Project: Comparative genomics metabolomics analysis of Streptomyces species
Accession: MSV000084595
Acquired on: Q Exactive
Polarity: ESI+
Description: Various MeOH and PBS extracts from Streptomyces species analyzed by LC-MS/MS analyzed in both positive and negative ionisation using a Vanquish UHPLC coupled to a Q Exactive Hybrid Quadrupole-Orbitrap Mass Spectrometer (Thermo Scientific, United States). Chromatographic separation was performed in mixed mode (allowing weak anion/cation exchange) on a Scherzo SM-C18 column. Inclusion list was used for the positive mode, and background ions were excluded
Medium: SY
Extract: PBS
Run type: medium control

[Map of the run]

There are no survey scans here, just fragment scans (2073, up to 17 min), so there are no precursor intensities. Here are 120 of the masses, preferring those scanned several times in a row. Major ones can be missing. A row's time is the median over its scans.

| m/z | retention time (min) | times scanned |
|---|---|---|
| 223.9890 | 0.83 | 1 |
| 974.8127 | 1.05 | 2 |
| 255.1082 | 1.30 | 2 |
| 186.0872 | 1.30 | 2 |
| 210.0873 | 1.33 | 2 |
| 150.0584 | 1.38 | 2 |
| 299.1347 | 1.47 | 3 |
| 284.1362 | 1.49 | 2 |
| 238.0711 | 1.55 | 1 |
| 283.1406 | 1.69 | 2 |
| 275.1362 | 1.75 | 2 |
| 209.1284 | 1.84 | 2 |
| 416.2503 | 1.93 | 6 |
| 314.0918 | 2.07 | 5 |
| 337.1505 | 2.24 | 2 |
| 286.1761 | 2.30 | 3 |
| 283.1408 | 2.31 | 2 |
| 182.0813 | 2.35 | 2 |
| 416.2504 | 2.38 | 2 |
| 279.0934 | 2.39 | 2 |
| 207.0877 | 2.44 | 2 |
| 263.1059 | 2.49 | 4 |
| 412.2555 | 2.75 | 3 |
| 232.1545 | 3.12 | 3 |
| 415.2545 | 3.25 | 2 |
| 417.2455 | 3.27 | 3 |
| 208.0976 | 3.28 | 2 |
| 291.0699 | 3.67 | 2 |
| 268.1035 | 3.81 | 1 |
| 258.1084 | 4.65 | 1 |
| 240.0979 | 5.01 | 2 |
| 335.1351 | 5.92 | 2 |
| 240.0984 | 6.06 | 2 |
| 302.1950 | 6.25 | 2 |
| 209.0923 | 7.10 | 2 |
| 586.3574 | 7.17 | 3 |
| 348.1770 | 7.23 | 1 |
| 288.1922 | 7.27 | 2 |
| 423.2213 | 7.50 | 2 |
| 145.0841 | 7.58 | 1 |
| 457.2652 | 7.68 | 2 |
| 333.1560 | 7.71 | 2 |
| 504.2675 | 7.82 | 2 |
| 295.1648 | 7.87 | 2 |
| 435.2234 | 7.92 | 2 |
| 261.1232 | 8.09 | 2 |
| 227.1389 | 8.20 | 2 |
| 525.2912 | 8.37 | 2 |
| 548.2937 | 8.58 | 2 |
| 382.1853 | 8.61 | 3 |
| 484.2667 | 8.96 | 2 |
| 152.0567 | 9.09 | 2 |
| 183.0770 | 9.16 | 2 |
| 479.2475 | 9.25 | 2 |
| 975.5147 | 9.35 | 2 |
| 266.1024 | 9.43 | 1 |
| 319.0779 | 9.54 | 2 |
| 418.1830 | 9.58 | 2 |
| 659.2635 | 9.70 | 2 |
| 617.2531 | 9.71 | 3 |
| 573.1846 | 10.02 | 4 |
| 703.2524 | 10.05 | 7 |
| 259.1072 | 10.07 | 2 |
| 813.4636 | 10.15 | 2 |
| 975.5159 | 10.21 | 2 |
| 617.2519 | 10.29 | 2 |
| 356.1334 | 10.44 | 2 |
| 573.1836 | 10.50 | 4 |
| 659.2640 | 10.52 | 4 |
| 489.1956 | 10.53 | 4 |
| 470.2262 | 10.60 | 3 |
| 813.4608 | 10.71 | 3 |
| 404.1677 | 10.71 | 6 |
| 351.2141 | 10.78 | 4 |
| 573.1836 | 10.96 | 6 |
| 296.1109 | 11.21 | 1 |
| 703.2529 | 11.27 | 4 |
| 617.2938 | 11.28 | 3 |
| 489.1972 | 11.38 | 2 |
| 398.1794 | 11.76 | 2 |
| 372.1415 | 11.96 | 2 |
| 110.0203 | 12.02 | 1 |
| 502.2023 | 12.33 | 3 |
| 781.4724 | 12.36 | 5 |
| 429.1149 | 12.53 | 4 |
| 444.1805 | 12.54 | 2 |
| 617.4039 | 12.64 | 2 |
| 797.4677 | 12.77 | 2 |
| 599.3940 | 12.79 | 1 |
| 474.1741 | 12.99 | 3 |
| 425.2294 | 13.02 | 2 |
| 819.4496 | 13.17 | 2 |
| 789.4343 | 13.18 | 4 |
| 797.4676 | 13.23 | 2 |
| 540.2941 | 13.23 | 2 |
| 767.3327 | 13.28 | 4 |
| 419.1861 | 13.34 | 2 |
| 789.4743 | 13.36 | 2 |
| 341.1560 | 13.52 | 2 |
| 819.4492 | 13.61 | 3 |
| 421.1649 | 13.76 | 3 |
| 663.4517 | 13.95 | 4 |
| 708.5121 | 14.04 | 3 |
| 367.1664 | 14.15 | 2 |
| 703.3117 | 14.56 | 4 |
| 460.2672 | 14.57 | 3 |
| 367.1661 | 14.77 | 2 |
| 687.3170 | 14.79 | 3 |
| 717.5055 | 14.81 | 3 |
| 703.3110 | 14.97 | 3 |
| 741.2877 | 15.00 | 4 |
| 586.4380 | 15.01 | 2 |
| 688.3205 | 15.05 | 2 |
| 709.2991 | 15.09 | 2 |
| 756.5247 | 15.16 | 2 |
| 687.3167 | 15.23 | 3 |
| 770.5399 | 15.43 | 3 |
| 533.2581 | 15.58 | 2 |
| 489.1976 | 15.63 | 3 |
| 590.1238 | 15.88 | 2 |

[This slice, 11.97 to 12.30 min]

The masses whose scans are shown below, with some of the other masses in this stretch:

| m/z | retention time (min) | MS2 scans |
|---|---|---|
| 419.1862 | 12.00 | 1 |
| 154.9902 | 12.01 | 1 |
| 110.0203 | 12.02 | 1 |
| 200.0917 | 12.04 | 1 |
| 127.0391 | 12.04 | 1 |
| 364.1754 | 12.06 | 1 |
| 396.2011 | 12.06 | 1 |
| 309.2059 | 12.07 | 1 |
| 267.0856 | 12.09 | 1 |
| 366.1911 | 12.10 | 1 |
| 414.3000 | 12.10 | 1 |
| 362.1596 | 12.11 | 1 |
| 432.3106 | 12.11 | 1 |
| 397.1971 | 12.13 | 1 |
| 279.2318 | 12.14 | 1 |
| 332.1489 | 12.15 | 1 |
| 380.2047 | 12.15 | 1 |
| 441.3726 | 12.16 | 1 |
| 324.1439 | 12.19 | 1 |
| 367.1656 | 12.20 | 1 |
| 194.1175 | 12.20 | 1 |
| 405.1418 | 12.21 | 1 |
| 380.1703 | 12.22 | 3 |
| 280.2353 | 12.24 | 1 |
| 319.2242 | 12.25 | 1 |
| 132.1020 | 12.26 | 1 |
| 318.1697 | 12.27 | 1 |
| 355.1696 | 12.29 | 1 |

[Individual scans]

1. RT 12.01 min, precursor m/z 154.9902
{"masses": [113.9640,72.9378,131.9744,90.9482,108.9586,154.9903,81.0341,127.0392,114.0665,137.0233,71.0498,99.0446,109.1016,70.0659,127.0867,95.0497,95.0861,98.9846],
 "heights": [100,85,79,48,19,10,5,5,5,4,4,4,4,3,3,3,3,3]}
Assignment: Reads as inorganic or metal-containing ion. Estimated probability 0.80.

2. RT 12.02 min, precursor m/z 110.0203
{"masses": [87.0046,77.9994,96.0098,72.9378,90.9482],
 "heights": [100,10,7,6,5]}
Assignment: Reads as inorganic or metal-containing ion. This scan alone may not settle the call. Estimated probability 0.90.

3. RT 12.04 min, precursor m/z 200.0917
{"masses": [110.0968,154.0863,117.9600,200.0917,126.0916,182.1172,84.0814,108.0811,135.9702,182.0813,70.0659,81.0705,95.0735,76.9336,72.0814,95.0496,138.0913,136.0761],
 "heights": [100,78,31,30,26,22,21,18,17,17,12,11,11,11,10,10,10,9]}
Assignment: Ion formula C9H14NO4+; adduct and structure open. Estimated probability 1.00. Likely class: Carboxylic acids and derivatives.
Peak assignments:
  200.0917 C9H14NO4+ precursor
  182.0813 C9H12NO3+ loss of H2O
  154.0863 C8H12NO2+ loss of CH2O2
  138.0913 C8H12NO+ loss of CH2O3
  136.0761 C8H10NO+ loss of CH2O2 + H2O
  126.0916 C7H12NO+ loss of C2H2O3
  110.0968 C7H12N+ loss of C2H2O4
  108.0811 C7H10N+ loss of C2H4O4
  95.0496 C6H7O+
  84.0814 C5H10N+
  81.0705 C6H9+
  72.0814 C4H10N+
  70.0659 C4H8N+

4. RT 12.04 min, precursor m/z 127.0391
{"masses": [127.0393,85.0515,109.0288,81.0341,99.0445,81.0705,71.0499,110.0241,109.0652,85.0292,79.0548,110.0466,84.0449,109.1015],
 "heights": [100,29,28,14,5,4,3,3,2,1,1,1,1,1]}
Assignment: Ion formula C6H7O3+; adduct and structure open. Estimated probability 1.00. Likely class: Phenols.
Peak assignments:
  127.0393 C6H7O3+ precursor
  109.0288 C6H5O2+ loss of H2O
  99.0445 C5H7O2+ loss of CO
  85.0292 C4H5O2+ loss of C2H2O
  81.0341 C5H5O+ loss of CH2O2
  71.0499 C4H7O+ loss of C2O2

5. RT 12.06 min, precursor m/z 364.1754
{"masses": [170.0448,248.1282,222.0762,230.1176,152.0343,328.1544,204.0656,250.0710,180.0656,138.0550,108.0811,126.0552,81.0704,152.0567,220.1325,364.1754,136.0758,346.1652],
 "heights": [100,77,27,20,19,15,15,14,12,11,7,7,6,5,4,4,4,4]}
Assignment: Ion formula C19H26NO6+; adduct and structure open. Estimated probability 0.99.
Peak assignments:
  364.1754 C19H26NO6+ precursor
  328.1544 C19H22NO4+ loss of 2 H2O
  250.0710 C12H12NO5+
  248.1282 C14H18NO3+
  230.1176 C14H16NO2+
  222.0762 C11H12NO4+
  204.0656 C11H10NO3+
  180.0656 C9H10NO3+
  170.0448 C7H8NO4+
  152.0343 C7H6NO3+
  138.0550 C7H8NO2+
  126.0552 C6H8NO2+
  108.0811 C7H10N+
  81.0704 C6H9+

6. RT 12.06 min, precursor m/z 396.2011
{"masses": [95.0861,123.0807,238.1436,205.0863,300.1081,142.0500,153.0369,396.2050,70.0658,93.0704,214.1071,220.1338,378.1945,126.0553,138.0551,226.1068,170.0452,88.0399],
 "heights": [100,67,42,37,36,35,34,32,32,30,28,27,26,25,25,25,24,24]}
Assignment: Ion C20H30NO7+, likely [M+H]+ of C20H29NO7; structure open. Estimated probability 0.70.
Peak assignments:
  396.2050 C20H30NO7+ precursor
  300.1081 C13H18NO7+ loss of C7H12
  238.1436 C13H20NO3+
  220.1338 C13H18NO2+
  214.1071 C10H16NO4+
  205.0863 C12H13O3+
  170.0452 C7H8NO4+
  142.0500 C6H8NO3+
  138.0551 C7H8NO2+
  126.0553 C6H8NO2+
  123.0807 C8H11O+
  95.0861 C7H11+
  93.0704 C7H9+
  88.0399 C3H6NO2+
  70.0658 C4H8N+

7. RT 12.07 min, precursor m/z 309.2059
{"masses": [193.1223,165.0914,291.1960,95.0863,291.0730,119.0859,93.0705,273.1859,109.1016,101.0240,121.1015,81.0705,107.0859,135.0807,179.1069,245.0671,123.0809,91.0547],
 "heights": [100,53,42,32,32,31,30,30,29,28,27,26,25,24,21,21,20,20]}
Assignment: Ion formula C18H29O4+; adduct and structure open. Estimated probability 1.00.
Peak assignments:
  291.1960 C18H27O3+ loss of H2O
  273.1859 C18H25O2+ loss of 2 H2O
  193.1223 C12H17O2+
  179.1069 C11H15O2+
  165.0914 C10H13O2+
  135.0807 C9H11O+
  123.0809 C8H11O+
  121.1015 C9H13+
  119.0859 C9H11+
  109.1016 C8H13+
  107.0859 C8H11+
  101.0240 C4H5O3+
  95.0863 C7H11+
  93.0705 C7H9+
  91.0547 C7H7+
  81.0705 C6H9+

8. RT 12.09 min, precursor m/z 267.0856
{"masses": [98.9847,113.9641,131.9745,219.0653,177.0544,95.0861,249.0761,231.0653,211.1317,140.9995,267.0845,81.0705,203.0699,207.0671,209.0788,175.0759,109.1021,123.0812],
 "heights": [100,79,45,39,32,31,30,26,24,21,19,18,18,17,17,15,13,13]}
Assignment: Tentative composition C13H15O6+. This spectrum alone may not be enough to confirm it.

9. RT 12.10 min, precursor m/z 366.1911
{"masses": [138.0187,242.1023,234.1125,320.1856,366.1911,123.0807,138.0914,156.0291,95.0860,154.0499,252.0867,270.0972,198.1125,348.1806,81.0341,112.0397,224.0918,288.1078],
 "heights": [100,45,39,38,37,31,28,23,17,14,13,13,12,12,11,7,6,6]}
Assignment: Ion C19H28NO6+, likely [M+H]+ of C19H27NO6; structure open. Estimated probability 0.98.
Chance of each structure for C19H27NO6 [M+H]+:
  Harzianic acid, CCCC=CC=CC(O)=C1C(=O)C(CC(O)(C(=O)O)C(C)C)N(C)C1=O (45%)
  something else (55%)
Peak assignments:
  366.1911 C19H28NO6+ precursor
  348.1806 C19H26NO5+ loss of H2O
  320.1856 C18H26NO4+ loss of CH2O2
  270.0972 C12H16NO6+ loss of C7H12
  252.0867 C12H14NO5+
  242.1023 C11H16NO5+
  234.1125 C13H16NO3+
  224.0918 C11H14NO4+
  198.1125 C10H16NO3+
  156.0291 C6H6NO4+
  154.0499 C7H8NO3+
  138.0914 C8H12NO+
  138.0187 C6H4NO3+
  123.0807 C8H11O+
  112.0397 C5H6NO2+
  95.0860 C7H11+
  81.0341 C5H5O+

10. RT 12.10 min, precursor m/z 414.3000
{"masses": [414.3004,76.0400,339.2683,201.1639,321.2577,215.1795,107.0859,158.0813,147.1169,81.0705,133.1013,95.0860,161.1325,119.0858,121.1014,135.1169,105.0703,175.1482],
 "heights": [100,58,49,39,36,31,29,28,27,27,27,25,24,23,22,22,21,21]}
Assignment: Ion formula C26H40NO3+; adduct and structure open. Estimated probability 1.00. Likely class: Steroids and steroid derivatives.
Peak assignments:
  414.3004 C26H40NO3+ precursor
  339.2683 C24H35O+ loss of C2H5NO2
  321.2577 C24H33+ loss of C2H7NO3
  215.1795 C16H23+
  201.1639 C15H21+
  175.1482 C13H19+
  161.1325 C12H17+
  158.0813 C7H12NO3+
  147.1169 C11H15+
  135.1169 C10H15+
  133.1013 C10H13+
  121.1014 C9H13+
  119.0858 C9H11+
  107.0859 C8H11+
  105.0703 C8H9+
  95.0860 C7H11+
  81.0705 C6H9+
  76.0400 C2H6NO2+

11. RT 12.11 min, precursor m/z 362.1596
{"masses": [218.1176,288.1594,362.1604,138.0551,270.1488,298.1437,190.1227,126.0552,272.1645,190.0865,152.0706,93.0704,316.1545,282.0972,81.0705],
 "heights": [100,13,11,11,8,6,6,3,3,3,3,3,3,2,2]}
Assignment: Ion formula C19H24NO6+; adduct and structure open. Estimated probability 0.99.
Peak assignments:
  362.1604 C19H24NO6+ precursor
  298.1437 C18H20NO3+ loss of CH2O2 + H2O
  288.1594 C17H22NO3+ loss of C2H2O3
  270.1488 C17H20NO2+ loss of C2H4O4
  218.1176 C13H16NO2+
  190.1227 C12H16NO+
  138.0551 C7H8NO2+

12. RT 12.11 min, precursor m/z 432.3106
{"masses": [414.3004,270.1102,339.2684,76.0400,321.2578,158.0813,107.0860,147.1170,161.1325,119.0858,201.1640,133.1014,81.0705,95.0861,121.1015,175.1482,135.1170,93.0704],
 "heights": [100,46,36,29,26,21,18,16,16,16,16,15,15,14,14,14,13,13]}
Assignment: Putatively Glycoursodeoxycholic acid (C26H43NO5, [M+H-H2O]+): C1CC2(C)C(CC1O)CC(O)C1C2CCC2(C)C(C(C)CCC(=O)NCC(=O)O)CCC12.
Peak assignments:
  414.3004 C26H40NO3+ loss of H2O
  339.2684 C24H35O+ loss of C2H7NO3
  321.2578 C24H33+
  201.1640 C15H21+
  175.1482 C13H19+
  161.1325 C12H17+
  158.0813 C7H12NO3+ (piece *C(C)CCC(=O)NCC(=O)O)
  147.1170 C11H15+
  135.1170 C10H15+
  133.1014 C10H13+
  121.1015 C9H13+
  119.0858 C9H11+
  107.0860 C8H11+
  95.0861 C7H11+
  93.0704 C7H9+
  81.0705 C6H9+
  76.0400 C2H6NO2+

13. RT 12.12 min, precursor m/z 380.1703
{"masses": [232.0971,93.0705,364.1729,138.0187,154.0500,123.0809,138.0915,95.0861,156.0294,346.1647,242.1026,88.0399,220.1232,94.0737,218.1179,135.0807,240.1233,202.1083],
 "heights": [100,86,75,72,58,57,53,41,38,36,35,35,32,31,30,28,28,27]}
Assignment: Ion C19H26NO7+, likely [M+H]+ of C19H25NO7; structure open. Estimated probability 0.87.
Peak assignments:
  242.1026 C11H16NO5+
  240.1233 C12H18NO4+
  232.0971 C13H14NO3+
  218.1179 C13H16NO2+
  202.1083 C9H16NO4+
  156.0294 C6H6NO4+
  154.0500 C7H8NO3+
  138.0915 C8H12NO+
  138.0187 C6H4NO3+
  135.0807 C9H11O+
  123.0809 C8H11O+
  95.0861 C7H11+
  93.0705 C7H9+
  88.0399 C3H6NO2+

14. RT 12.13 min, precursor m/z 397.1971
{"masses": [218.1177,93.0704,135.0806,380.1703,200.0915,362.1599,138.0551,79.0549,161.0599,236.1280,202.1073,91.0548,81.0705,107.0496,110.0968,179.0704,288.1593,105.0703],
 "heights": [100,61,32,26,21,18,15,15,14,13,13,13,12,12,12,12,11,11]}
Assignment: Ion formula C19H29N2O7+; adduct and structure open. Estimated probability 0.93.
Peak assignments:
  380.1703 C19H26NO7+ loss of NH3
  362.1599 C19H24NO6+ loss of H2O + NH3
  288.1593 C17H22NO3+
  236.1280 C13H18NO3+
  218.1177 C13H16NO2+
  202.1073 C9H16NO4+
  200.0915 C9H14NO4+
  179.0704 C10H11O3+
  161.0599 C10H9O2+
  138.0551 C7H8NO2+
  135.0806 C9H11O+
  110.0968 C7H12N+
  107.0496 C7H7O+
  105.0703 C8H9+
  93.0704 C7H9+
  91.0548 C7H7+
  81.0705 C6H9+
  79.0549 C6H7+

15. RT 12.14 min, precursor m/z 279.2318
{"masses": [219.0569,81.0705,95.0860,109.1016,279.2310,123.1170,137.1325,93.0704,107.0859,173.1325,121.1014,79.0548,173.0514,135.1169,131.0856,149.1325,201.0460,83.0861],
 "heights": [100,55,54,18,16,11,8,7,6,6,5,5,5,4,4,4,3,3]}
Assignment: Ion formula C18H31O2+; adduct and structure open. Estimated probability 1.00.
Peak assignments:
  279.2310 C18H31O2+ precursor
  137.1325 C10H17+
  135.1169 C10H15+
  123.1170 C9H15+
  121.1014 C9H13+
  109.1016 C8H13+
  107.0859 C8H11+
  95.0860 C7H11+
  93.0704 C7H9+
  81.0705 C6H9+
  79.0548 C6H7+

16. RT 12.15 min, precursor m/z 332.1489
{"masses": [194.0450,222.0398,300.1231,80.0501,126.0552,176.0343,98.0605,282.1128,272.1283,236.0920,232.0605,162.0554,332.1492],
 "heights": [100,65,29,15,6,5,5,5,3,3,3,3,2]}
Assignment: Ion C18H22NO5+, likely [M+H]+ of C18H21NO5; structure open. Estimated probability 0.84.
Peak assignments:
  332.1492 C18H22NO5+ precursor
  300.1231 C17H18NO4+ loss of CH4O
  282.1128 C17H16NO3+
  222.0398 C10H8NO5+
  194.0450 C9H8NO4+
  176.0343 C9H6NO3+
  126.0552 C6H8NO2+
  98.0605 C5H8NO+
  80.0501 C5H6N+

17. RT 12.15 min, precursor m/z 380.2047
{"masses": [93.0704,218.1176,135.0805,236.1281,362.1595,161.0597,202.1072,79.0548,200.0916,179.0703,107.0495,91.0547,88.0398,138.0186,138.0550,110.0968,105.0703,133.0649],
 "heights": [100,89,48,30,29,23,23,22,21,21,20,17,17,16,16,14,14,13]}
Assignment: Low-mass fragments fit 138.0550 C7H8NO2+, 135.0805 C9H11O+, 110.0968 C7H12N+, 107.0495 C7H7O+, 105.0703 C8H9+, 93.0704 C7H9+, 91.0547 C7H7+, 88.0398 C3H6NO2+, 79.0548 C6H7+. Possible markers: 91.0547 (benzyl or tropylium). Formula candidates: C18H31NNaO6+ 0.10. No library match.

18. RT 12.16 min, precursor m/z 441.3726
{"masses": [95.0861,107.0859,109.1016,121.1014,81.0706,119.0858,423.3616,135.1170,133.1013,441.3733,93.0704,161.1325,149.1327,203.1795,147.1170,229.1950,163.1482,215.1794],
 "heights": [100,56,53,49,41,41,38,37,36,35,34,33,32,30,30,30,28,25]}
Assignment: Ion formula C30H49O2+; adduct and structure open. Estimated probability 1.00. Likely class: Prenol lipids.
Peak assignments:
  441.3733 C30H49O2+ precursor
  423.3616 C30H47O+ loss of H2O
  229.1950 C17H25+
  215.1794 C16H23+
  203.1795 C15H23+
  163.1482 C12H19+
  161.1325 C12H17+
  149.1327 C11H17+
  147.1170 C11H15+
  135.1170 C10H15+
  133.1013 C10H13+
  121.1014 C9H13+
  119.0858 C9H11+
  109.1016 C8H13+
  107.0859 C8H11+
  95.0861 C7H11+
  93.0704 C7H9+
  81.0706 C6H9+

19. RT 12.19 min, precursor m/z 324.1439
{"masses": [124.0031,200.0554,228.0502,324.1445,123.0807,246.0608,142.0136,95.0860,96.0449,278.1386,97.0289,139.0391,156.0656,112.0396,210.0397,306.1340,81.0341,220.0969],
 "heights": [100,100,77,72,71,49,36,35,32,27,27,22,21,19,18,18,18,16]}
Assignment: Ion C16H22NO6+, likely [M+H]+ of C16H21NO6; structure open. Estimated probability 0.96.
Chance of each structure for C16H21NO6 [M+H]+:
  CCCC=CC=CC(O)=C1C(=O)NC(CC(C)(O)C(=O)O)C1=O (in silico) (23%)
  something else (77%)
Peak assignments:
  324.1445 C16H22NO6+ precursor
  306.1340 C16H20NO5+ loss of H2O
  278.1386 C15H20NO4+ loss of CH2O2
  228.0502 C9H10NO6+ loss of C7H12
  220.0969 C12H14NO3+
  210.0397 C9H8NO5+
  200.0554 C8H10NO5+
  156.0656 C7H10NO3+
  142.0136 C5H4NO4+
  139.0391 C7H7O3+
  123.0807 C8H11O+
  112.0396 C5H6NO2+
  97.0289 C5H5O2+
  96.0449 C5H6NO+
  95.0860 C7H11+
  81.0341 C5H5O+

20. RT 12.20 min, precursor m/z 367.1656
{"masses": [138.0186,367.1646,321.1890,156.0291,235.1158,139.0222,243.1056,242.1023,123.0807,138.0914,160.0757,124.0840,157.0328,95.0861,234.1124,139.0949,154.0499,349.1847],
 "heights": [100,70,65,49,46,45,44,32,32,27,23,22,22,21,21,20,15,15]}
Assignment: Ion C21H23N2O4+, likely [M+H]+ of C21H22N2O4; structure open. This scan alone may not settle the call. Estimated probability 0.79.
Chance of each structure for C21H22N2O4 [M+H]+:
  Speradine a, CC(=O)C1=C(O)C2C3C4C(=O)N(C)c5cccc(c54)CC3C(C)(C)N2C1=O (19%)
  something else (81%)
Peak assignments:
  367.1646 C21H23N2O4+ precursor
  243.1056 C18H13N+•
  234.1124 C13H16NO3+
  160.0757 C10H10NO+
  156.0291 C6H6NO4+
  154.0499 C7H8NO3+
  138.0914 C8H12NO+
  138.0186 C6H4NO3+
  123.0807 C8H11O+
  95.0861 C7H11+

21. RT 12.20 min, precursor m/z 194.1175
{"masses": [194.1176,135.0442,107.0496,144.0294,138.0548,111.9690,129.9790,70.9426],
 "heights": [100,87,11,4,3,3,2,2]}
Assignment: [M]+ of C11H16NO2; a weak lead is (4-carboxyphenyl)methyl-trimethylazanium, C[N+](C)(C)Cc1ccc(C(=O)O)cc1 or something close to it. Estimated probability 0.52.
Chance of each structure for C11H16NO2 [M]+:
  (4-carboxyphenyl)methyl-trimethylazanium, C[N+](C)(C)Cc1ccc(C(=O)O)cc1 (48%)
  (3-carboxyphenyl)methyl-trimethylazanium, C[N+](C)(C)Cc1cccc(C(=O)O)c1 (6%)
  something else (46%)
Peak assignments:
  194.1176 C11H16NO2+ precursor
  135.0442 C8H7O2+ loss of C3H9N
  107.0496 C7H7O+ loss of C4H9NO

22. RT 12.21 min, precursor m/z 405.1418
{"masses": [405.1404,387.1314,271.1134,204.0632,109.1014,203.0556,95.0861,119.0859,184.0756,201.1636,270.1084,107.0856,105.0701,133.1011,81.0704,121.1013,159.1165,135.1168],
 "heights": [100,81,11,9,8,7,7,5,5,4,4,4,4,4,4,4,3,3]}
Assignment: Tentative composition C21H22N2NaO5+. This scan alone may not settle the call. Estimated probability 0.77.
Peak assignments:
  405.1404 C21H22N2NaO5+ precursor
  387.1314 C21H20N2NaO4+ loss of H2O
  204.0632 C9H11NNaO3+
  184.0756 C12H10NO+
  159.1165 C12H15+
  135.1168 C10H15+
  133.1011 C10H13+
  121.1013 C9H13+
  119.0859 C9H11+
  109.1014 C8H13+
  107.0856 C8H11+
  105.0701 C8H9+
  95.0861 C7H11+
  81.0704 C6H9+

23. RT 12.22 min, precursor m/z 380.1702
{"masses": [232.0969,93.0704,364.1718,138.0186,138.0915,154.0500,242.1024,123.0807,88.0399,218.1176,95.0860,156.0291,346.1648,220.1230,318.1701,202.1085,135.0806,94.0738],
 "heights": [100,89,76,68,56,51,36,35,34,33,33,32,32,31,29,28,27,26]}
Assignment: Ion C19H26NO7+, likely [M+H]+ of C19H25NO7; structure open. Estimated probability 0.87.
Peak assignments:
  318.1701 C18H24NO4+ loss of CH2O3
  242.1024 C11H16NO5+
  232.0969 C13H14NO3+
  218.1176 C13H16NO2+
  202.1085 C9H16NO4+
  156.0291 C6H6NO4+
  154.0500 C7H8NO3+
  138.0915 C8H12NO+
  138.0186 C6H4NO3+
  135.0806 C9H11O+
  123.0807 C8H11O+
  95.0860 C7H11+
  93.0704 C7H9+
  88.0399 C3H6NO2+

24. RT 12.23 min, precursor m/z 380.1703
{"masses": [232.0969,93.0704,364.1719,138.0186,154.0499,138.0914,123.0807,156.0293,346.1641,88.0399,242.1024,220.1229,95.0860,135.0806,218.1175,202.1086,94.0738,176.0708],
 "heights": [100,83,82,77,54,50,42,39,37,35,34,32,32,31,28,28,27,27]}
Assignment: Ion formula C19H26NO7+; adduct and structure open. Estimated probability 0.99.
Peak assignments:
  242.1024 C11H16NO5+
  232.0969 C13H14NO3+
  218.1175 C13H16NO2+
  202.1086 C9H16NO4+
  176.0708 C10H10NO2+
  156.0293 C6H6NO4+
  154.0499 C7H8NO3+
  138.0914 C8H12NO+
  138.0186 C6H4NO3+
  135.0806 C9H11O+
  123.0807 C8H11O+
  95.0860 C7H11+
  93.0704 C7H9+
  88.0399 C3H6NO2+

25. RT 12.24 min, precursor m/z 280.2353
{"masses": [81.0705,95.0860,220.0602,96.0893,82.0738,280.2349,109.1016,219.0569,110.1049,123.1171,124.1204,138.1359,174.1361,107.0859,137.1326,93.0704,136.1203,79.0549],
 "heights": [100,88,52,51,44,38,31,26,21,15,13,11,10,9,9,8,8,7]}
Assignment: Ion formula C18H31O2+; adduct and structure open. What was isolated is the M+1 isotope of that ion. Estimated probability 0.97.

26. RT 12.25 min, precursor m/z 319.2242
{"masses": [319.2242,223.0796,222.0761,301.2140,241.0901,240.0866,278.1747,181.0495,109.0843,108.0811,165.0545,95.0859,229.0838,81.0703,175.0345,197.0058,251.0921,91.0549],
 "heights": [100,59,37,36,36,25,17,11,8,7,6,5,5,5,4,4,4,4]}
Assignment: Mass differences fit H2O to 301.2140. Low-mass fragments fit 108.0811 C7H10N+, 95.0859 C7H11+, 91.0549 C7H7+, 81.0703 C6H9+. Formula: undetermined. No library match.

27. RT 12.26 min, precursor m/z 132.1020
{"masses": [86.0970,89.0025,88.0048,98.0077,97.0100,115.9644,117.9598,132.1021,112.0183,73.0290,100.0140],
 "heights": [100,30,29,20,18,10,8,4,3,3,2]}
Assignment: Ion C6H14NO2+, likely [M+H]+ of C6H13NO2; structure open. Estimated probability 0.99.
Chance of each structure for C6H13NO2 [M+H]+:
  Leucine, CC(C)CC(N)C(=O)O (7%)
  Isoleucine, CCC(C)C(N)C(=O)O (6%)
  Norleucine, CCCCC(N)C(=O)O (4%)
  something else (83%)
Peak assignments:
  132.1021 C6H14NO2+ precursor
  86.0970 C5H12N+ loss of CH2O2

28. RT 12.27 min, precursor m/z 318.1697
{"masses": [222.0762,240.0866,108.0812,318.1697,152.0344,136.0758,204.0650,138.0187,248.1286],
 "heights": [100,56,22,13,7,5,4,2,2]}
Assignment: Ion formula C18H24NO4+; adduct and structure open. Estimated probability 0.99.
Peak assignments:
  318.1697 C18H24NO4+ precursor
  222.0762 C11H12NO4+ loss of C7H12
  152.0344 C7H6NO3+
  136.0758 C8H10NO+
  108.0812 C7H10N+

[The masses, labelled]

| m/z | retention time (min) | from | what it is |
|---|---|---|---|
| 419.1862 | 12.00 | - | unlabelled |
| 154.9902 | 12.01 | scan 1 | probably an inorganic or metal-containing ion |
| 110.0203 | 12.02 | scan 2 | probably an inorganic or metal-containing ion |
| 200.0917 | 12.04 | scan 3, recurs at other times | C9H14NO4+ (perhaps background, or a peak's tail) |
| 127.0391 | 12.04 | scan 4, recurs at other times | C6H7O3+ (perhaps background, or a peak's tail) |
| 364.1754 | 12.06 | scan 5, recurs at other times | C19H26NO6+ (perhaps background, or a peak's tail) |
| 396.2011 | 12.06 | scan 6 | probably C20H29NO7 [M+H]+ |
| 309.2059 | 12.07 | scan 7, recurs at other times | C18H29O4+ (perhaps background, or a peak's tail) |
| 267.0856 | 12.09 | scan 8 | tentatively C13H15O6+ |
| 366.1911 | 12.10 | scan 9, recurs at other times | probably C19H27NO6 [M+H]+ (perhaps background, or a peak's tail) |
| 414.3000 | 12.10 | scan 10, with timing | probably [M+H-2H2O]+ of the molecule that gives 432.3106 (putatively Glycoursodeoxycholic acid) |
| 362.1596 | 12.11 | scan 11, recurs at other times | C19H24NO6+ (perhaps background, or a peak's tail) |
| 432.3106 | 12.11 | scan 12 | putatively Glycoursodeoxycholic acid, C26H43NO5 [M+H-H2O]+ |
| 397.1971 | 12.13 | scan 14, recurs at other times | C19H29N2O7+ (perhaps background, or a peak's tail) |
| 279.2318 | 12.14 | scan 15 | C18H31O2+ |
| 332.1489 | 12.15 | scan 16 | probably C18H21NO5 [M+H]+ |
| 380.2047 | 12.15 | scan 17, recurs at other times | unlabelled (perhaps background, or a peak's tail) |
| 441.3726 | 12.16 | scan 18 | C30H49O2+ |
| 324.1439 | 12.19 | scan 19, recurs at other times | probably C16H21NO6 [M+H]+ (perhaps background, or a peak's tail) |
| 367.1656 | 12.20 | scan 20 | probably C21H22N2O4 [M+H]+ |
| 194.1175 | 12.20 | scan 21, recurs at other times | tentatively (4-carboxyphenyl)methyl-trimethylazanium or an isomer, C11H16NO2 [M]+, usually a lab contaminant (perhaps background, or a peak's tail) |
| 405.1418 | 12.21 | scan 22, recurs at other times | tentatively C21H22N2NaO5+ (perhaps background, or a peak's tail) |
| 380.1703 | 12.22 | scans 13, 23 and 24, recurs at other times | probably C19H25NO7 [M+H]+ (perhaps background, or a peak's tail) |
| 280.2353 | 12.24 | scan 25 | perhaps an isotope peak of C18H31O2+ |
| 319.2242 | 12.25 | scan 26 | unlabelled |
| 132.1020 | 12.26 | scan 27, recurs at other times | probably C6H13NO2 [M+H]+ (perhaps background, or a peak's tail) |
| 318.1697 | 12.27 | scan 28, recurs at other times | C18H24NO4+ (perhaps background, or a peak's tail) |
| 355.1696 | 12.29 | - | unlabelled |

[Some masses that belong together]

- At 12.11 min, 2 masses probably come from one molecule, putatively Glycoursodeoxycholic acid (C26H43NO5): 432.3106 [M+H-H2O]+ and 414.3000 [M+H-2H2O]+.